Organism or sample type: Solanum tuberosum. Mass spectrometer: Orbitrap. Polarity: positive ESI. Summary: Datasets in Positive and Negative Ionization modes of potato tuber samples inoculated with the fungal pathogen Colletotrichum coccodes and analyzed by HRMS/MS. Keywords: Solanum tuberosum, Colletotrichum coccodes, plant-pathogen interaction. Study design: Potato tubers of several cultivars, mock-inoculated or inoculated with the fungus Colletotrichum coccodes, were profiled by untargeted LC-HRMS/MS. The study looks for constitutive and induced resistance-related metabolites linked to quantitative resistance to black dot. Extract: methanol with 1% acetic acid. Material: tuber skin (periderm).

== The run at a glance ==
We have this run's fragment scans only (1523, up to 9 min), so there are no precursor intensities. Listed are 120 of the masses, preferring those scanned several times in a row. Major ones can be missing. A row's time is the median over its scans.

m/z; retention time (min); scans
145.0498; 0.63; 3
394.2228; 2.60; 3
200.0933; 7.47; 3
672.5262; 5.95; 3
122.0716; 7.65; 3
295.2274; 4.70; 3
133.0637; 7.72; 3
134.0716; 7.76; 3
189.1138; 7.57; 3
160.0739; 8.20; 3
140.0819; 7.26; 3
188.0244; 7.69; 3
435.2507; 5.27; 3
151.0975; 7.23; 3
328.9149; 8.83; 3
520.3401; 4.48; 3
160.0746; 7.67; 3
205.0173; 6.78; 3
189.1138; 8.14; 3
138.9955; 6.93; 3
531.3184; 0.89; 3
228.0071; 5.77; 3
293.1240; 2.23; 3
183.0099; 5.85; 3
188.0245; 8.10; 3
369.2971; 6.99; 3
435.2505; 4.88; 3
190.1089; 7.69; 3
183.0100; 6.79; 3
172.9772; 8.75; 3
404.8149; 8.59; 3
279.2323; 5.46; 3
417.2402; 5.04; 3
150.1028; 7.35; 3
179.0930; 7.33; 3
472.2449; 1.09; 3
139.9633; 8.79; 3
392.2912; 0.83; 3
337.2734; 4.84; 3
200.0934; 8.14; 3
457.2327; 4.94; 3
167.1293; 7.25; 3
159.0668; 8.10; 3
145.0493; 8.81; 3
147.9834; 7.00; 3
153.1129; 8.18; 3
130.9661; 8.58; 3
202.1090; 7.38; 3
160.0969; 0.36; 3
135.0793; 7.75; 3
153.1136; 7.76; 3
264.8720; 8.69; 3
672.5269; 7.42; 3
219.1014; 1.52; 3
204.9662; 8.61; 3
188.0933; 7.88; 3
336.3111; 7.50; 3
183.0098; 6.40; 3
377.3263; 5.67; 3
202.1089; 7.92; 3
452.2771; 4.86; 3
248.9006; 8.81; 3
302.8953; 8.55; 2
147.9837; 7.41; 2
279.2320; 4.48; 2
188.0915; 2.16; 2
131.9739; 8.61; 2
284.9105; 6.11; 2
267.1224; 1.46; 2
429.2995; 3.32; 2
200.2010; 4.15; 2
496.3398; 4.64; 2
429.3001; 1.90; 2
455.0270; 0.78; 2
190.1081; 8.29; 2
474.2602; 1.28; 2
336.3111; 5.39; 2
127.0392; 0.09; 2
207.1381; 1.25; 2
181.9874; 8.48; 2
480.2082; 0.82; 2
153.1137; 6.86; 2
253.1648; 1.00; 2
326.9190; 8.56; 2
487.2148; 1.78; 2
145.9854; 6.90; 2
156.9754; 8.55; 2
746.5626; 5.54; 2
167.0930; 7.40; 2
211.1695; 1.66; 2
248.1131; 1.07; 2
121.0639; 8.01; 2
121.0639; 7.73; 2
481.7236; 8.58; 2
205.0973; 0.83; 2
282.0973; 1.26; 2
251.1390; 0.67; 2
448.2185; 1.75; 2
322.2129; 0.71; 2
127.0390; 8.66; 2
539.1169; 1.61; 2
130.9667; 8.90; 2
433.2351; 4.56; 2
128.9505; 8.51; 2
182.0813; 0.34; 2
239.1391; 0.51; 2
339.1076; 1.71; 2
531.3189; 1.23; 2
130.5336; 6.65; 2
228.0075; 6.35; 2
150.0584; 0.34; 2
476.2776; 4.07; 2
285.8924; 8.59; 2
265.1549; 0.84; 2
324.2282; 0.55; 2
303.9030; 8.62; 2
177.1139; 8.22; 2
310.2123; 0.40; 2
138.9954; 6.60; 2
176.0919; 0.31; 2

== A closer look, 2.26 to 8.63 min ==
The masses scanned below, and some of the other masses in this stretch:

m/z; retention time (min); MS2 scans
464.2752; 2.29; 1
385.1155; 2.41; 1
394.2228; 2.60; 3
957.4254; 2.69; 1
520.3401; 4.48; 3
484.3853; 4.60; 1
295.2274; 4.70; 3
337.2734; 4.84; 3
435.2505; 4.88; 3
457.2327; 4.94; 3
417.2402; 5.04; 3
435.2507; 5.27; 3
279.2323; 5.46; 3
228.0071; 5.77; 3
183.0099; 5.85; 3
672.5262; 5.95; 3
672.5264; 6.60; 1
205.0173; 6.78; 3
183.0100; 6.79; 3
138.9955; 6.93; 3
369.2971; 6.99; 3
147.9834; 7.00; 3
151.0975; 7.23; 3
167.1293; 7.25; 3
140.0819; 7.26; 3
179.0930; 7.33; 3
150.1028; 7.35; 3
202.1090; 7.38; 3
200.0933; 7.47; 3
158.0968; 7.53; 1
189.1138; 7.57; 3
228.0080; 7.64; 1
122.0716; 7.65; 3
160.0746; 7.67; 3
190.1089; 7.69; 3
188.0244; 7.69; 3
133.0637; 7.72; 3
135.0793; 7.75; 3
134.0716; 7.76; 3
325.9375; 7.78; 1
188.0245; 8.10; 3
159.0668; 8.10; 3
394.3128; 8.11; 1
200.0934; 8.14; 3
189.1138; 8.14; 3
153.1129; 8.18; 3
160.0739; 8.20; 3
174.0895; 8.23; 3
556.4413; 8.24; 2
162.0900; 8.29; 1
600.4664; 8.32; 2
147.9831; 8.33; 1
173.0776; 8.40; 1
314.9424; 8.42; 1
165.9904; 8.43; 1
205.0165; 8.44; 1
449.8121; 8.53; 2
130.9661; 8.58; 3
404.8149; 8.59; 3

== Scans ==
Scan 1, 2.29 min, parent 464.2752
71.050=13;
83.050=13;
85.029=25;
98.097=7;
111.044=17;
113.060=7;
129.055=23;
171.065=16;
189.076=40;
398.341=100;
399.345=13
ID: By mass alone: 113.060 C6H9O2+, 111.044 C6H7O2+, 98.097 C6H12N+, 85.029 C4H5O2+, 83.050 C5H7O+, 71.050 C4H7O+. Formula: undetermined. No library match.

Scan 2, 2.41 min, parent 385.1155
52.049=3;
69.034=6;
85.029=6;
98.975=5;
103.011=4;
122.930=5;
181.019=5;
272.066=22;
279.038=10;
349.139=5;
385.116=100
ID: Precursor loses HCl to 349.139. By mass alone: 85.029 C4H5O2+, 69.034 C4H5O+. Formula: undetermined. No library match.

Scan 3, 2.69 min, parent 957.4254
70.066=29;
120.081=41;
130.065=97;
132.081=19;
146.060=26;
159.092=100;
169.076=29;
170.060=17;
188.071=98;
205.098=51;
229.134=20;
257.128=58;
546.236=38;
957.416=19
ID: Ion formula probably C50H57N10O10+.
Assigned peaks: 257.128 = C15H17N2O2+; 229.134 = C14H17N2O+; 205.098 = C11H13N2O2+; 188.071 = C11H10NO2+; 170.060 = C11H8NO+; 169.076 = C11H9N2+; 159.092 = C10H11N2+; 146.060 = C9H8NO+; 132.081 = C9H10N+; 130.065 = C9H8N+; 120.081 = C8H10N+; 70.066 = C4H8N+

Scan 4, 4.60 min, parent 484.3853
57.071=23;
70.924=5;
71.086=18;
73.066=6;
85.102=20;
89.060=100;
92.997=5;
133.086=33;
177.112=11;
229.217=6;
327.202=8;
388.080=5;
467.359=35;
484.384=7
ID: Tentatively CCCCCCCCCCOCCOCCOCCOCCOCCOCCOCCO or a related isomer (C24H50O8, [M+NH4]+).
Assigned peaks: 484.384 = precursor; 467.359 = C24H51O8+ (loss of NH3); 327.202 = C14H31O8+ (loss of C10H23N); 229.217 = C14H29O2+; 177.112 = C8H17O4+; 133.086 = C6H13O3+; 89.060 = C4H9O2+; 85.102 = C6H13+; 73.066 = C4H9O+; 71.086 = C5H11+; 57.071 = C4H9+

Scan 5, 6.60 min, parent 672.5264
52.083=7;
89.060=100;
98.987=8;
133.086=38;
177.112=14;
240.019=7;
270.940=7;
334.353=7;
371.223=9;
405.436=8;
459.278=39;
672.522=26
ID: By mass alone: 133.086 C6H13O3+, 89.060 C4H9O2+. Commonly read as 133.086 (polyethylene glycol unit), 89.060 (polyethylene glycol unit), though other structures fit. Formula: undetermined. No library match.

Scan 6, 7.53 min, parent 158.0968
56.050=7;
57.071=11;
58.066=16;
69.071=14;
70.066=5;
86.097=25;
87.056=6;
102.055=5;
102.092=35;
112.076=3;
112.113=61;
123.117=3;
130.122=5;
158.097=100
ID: By mass alone: 70.066 C4H8N+, 69.071 C5H9+, 58.066 C3H8N+, 56.050 C3H6N+. Formula: undetermined. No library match.

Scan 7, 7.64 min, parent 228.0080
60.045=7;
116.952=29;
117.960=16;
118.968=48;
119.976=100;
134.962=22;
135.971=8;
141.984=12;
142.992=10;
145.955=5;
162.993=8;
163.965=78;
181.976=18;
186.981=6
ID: Likely inorganic or metal-containing ion.

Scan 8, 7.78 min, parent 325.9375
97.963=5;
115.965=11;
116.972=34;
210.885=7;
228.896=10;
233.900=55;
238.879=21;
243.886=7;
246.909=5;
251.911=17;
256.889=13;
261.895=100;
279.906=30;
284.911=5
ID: Likely inorganic or metal-containing ion.

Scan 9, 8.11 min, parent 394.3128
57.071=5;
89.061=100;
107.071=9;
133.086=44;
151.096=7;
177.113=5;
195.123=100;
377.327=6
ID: Ion formula probably C27H40NO+. May be an in-source fragment. Some main peaks are unassigned, so the spectrum may be mixed.

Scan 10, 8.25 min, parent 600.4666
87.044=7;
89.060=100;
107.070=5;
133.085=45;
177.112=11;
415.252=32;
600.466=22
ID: [M+NH4]+ of C30H62O10; probably Polidocanol, CCCCCCCCCCCCOCCOCCOCCOCCOCCOCCOCCOCCOCCO or a near isomer. Likely class: Organooxygen compounds.
Assigned peaks: 600.466 = precursor; 177.112 = C8H17O4+; 133.085 = C6H13O3+; 107.070 = C4H11O3+; 89.060 = C4H9O2+; 87.044 = C4H7O2+

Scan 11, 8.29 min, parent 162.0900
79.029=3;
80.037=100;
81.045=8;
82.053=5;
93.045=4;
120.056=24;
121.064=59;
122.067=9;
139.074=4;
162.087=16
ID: By mass alone: 120.056 C6H6N3+. Formula: undetermined. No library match.

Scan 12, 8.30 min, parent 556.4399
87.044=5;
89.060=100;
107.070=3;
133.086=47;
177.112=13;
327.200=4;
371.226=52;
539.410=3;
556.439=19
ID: [M+NH4]+ of C28H58O9; probably Octaethylene glycol monododecyl ether, CCCCCCCCCCCCOCCOCCOCCOCCOCCOCCOCCOCCO or a near isomer. Likely class: Organooxygen compounds.
Assigned peaks: 556.439 = precursor; 177.112 = C8H17O4+; 133.086 = C6H13O3+; 89.060 = C4H9O2+; 87.044 = C4H7O2+

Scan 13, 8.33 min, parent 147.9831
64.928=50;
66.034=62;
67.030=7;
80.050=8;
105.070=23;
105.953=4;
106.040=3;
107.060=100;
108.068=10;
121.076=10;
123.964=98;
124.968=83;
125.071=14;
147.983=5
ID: Formula: undetermined. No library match.

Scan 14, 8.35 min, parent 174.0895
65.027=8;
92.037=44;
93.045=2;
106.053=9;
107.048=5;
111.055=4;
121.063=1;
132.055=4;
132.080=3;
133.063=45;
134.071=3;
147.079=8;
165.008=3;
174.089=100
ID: Precursor loses HCN to 147.079. By mass alone: 134.071 C7H8N3+. Formula: undetermined. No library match.

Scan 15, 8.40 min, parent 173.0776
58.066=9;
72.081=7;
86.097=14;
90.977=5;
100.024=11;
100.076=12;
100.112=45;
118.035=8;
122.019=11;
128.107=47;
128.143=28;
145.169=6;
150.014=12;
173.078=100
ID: Formula: undetermined. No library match.

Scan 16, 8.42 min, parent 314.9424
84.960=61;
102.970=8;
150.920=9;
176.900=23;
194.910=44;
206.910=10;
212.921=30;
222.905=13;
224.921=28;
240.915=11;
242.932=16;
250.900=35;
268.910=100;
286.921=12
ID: Likely inorganic or metal-containing ion.

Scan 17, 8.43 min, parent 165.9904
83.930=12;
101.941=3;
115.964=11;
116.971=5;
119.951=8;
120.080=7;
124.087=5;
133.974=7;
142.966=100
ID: Likely inorganic or metal-containing ion.

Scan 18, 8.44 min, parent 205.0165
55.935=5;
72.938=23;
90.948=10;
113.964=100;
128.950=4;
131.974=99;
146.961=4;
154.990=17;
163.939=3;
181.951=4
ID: Likely inorganic or metal-containing ion.

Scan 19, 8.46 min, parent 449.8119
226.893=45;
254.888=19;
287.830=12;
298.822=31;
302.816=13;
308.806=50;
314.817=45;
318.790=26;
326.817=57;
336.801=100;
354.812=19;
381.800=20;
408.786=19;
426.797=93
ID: Likely inorganic or metal-containing ion.

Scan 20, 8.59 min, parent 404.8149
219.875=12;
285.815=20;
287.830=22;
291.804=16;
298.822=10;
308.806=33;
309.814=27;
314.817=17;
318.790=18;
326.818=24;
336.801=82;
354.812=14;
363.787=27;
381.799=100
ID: Likely inorganic or metal-containing ion.

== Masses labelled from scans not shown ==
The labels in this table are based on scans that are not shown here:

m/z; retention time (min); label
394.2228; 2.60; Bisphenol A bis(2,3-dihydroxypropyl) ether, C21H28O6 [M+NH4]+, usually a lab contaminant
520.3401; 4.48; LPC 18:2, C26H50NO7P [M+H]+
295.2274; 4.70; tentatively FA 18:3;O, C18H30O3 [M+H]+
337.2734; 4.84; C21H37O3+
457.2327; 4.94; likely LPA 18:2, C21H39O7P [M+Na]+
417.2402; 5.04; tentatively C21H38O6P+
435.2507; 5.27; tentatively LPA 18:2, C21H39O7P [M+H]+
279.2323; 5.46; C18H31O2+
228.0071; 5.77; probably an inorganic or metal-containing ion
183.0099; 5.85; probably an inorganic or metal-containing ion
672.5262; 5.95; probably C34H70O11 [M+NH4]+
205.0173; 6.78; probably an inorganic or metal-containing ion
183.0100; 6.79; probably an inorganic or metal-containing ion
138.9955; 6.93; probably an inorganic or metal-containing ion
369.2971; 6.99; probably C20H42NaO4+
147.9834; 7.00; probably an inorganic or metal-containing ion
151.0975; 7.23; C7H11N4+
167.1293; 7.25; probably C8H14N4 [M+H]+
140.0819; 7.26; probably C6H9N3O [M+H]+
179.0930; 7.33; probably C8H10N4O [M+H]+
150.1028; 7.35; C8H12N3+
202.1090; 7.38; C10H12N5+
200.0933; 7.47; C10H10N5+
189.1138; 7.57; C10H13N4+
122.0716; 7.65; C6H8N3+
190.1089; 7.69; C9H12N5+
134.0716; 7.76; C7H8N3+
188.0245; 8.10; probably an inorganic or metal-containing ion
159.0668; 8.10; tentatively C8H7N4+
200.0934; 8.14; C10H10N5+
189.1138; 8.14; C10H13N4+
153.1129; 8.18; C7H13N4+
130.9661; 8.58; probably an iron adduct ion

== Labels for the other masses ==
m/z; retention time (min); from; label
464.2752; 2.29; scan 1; unknown
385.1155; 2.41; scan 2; unknown
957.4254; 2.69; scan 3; tentatively C50H57N10O10+
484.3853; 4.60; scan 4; tentatively CCCCCCCCCCOCCOCCOCCOCCOCCOCCOCCO or an isomer, C24H50O8 [M+NH4]+, usually a lab contaminant
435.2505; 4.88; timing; probably [M+H]+ of the molecule that gives 457.2327 (likely LPA 18:2)
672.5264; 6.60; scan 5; unknown
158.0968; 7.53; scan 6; unknown
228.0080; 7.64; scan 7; probably an inorganic or metal-containing ion
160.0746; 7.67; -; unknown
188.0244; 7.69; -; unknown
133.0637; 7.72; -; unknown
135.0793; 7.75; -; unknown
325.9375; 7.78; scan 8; probably an inorganic or metal-containing ion
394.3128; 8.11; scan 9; tentatively C27H40NO+ (the spectrum may be mixed)
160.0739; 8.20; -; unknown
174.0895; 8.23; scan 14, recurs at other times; unknown (perhaps background, or a peak's tail)
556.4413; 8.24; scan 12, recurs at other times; likely Octaethylene glycol monododecyl ether or an isomer, C28H58O9 [M+NH4]+, usually a lab contaminant (perhaps background, or a peak's tail)
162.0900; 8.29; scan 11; unknown
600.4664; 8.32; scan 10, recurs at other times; likely Polidocanol or an isomer, C30H62O10 [M+NH4]+, usually a lab contaminant (perhaps background, or a peak's tail)
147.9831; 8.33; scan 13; unknown
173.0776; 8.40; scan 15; unknown
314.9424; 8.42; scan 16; probably an inorganic or metal-containing ion
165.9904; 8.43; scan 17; probably an inorganic or metal-containing ion
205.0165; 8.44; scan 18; probably an inorganic or metal-containing ion
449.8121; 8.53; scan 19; probably an inorganic or metal-containing ion
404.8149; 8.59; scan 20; probably an inorganic or metal-containing ion

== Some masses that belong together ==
- At 4.94 min, 2 masses probably come from one molecule, likely LPA 18:2 (C21H39O7P): 457.2327 [M+Na]+ and 435.2505 [M+H]+.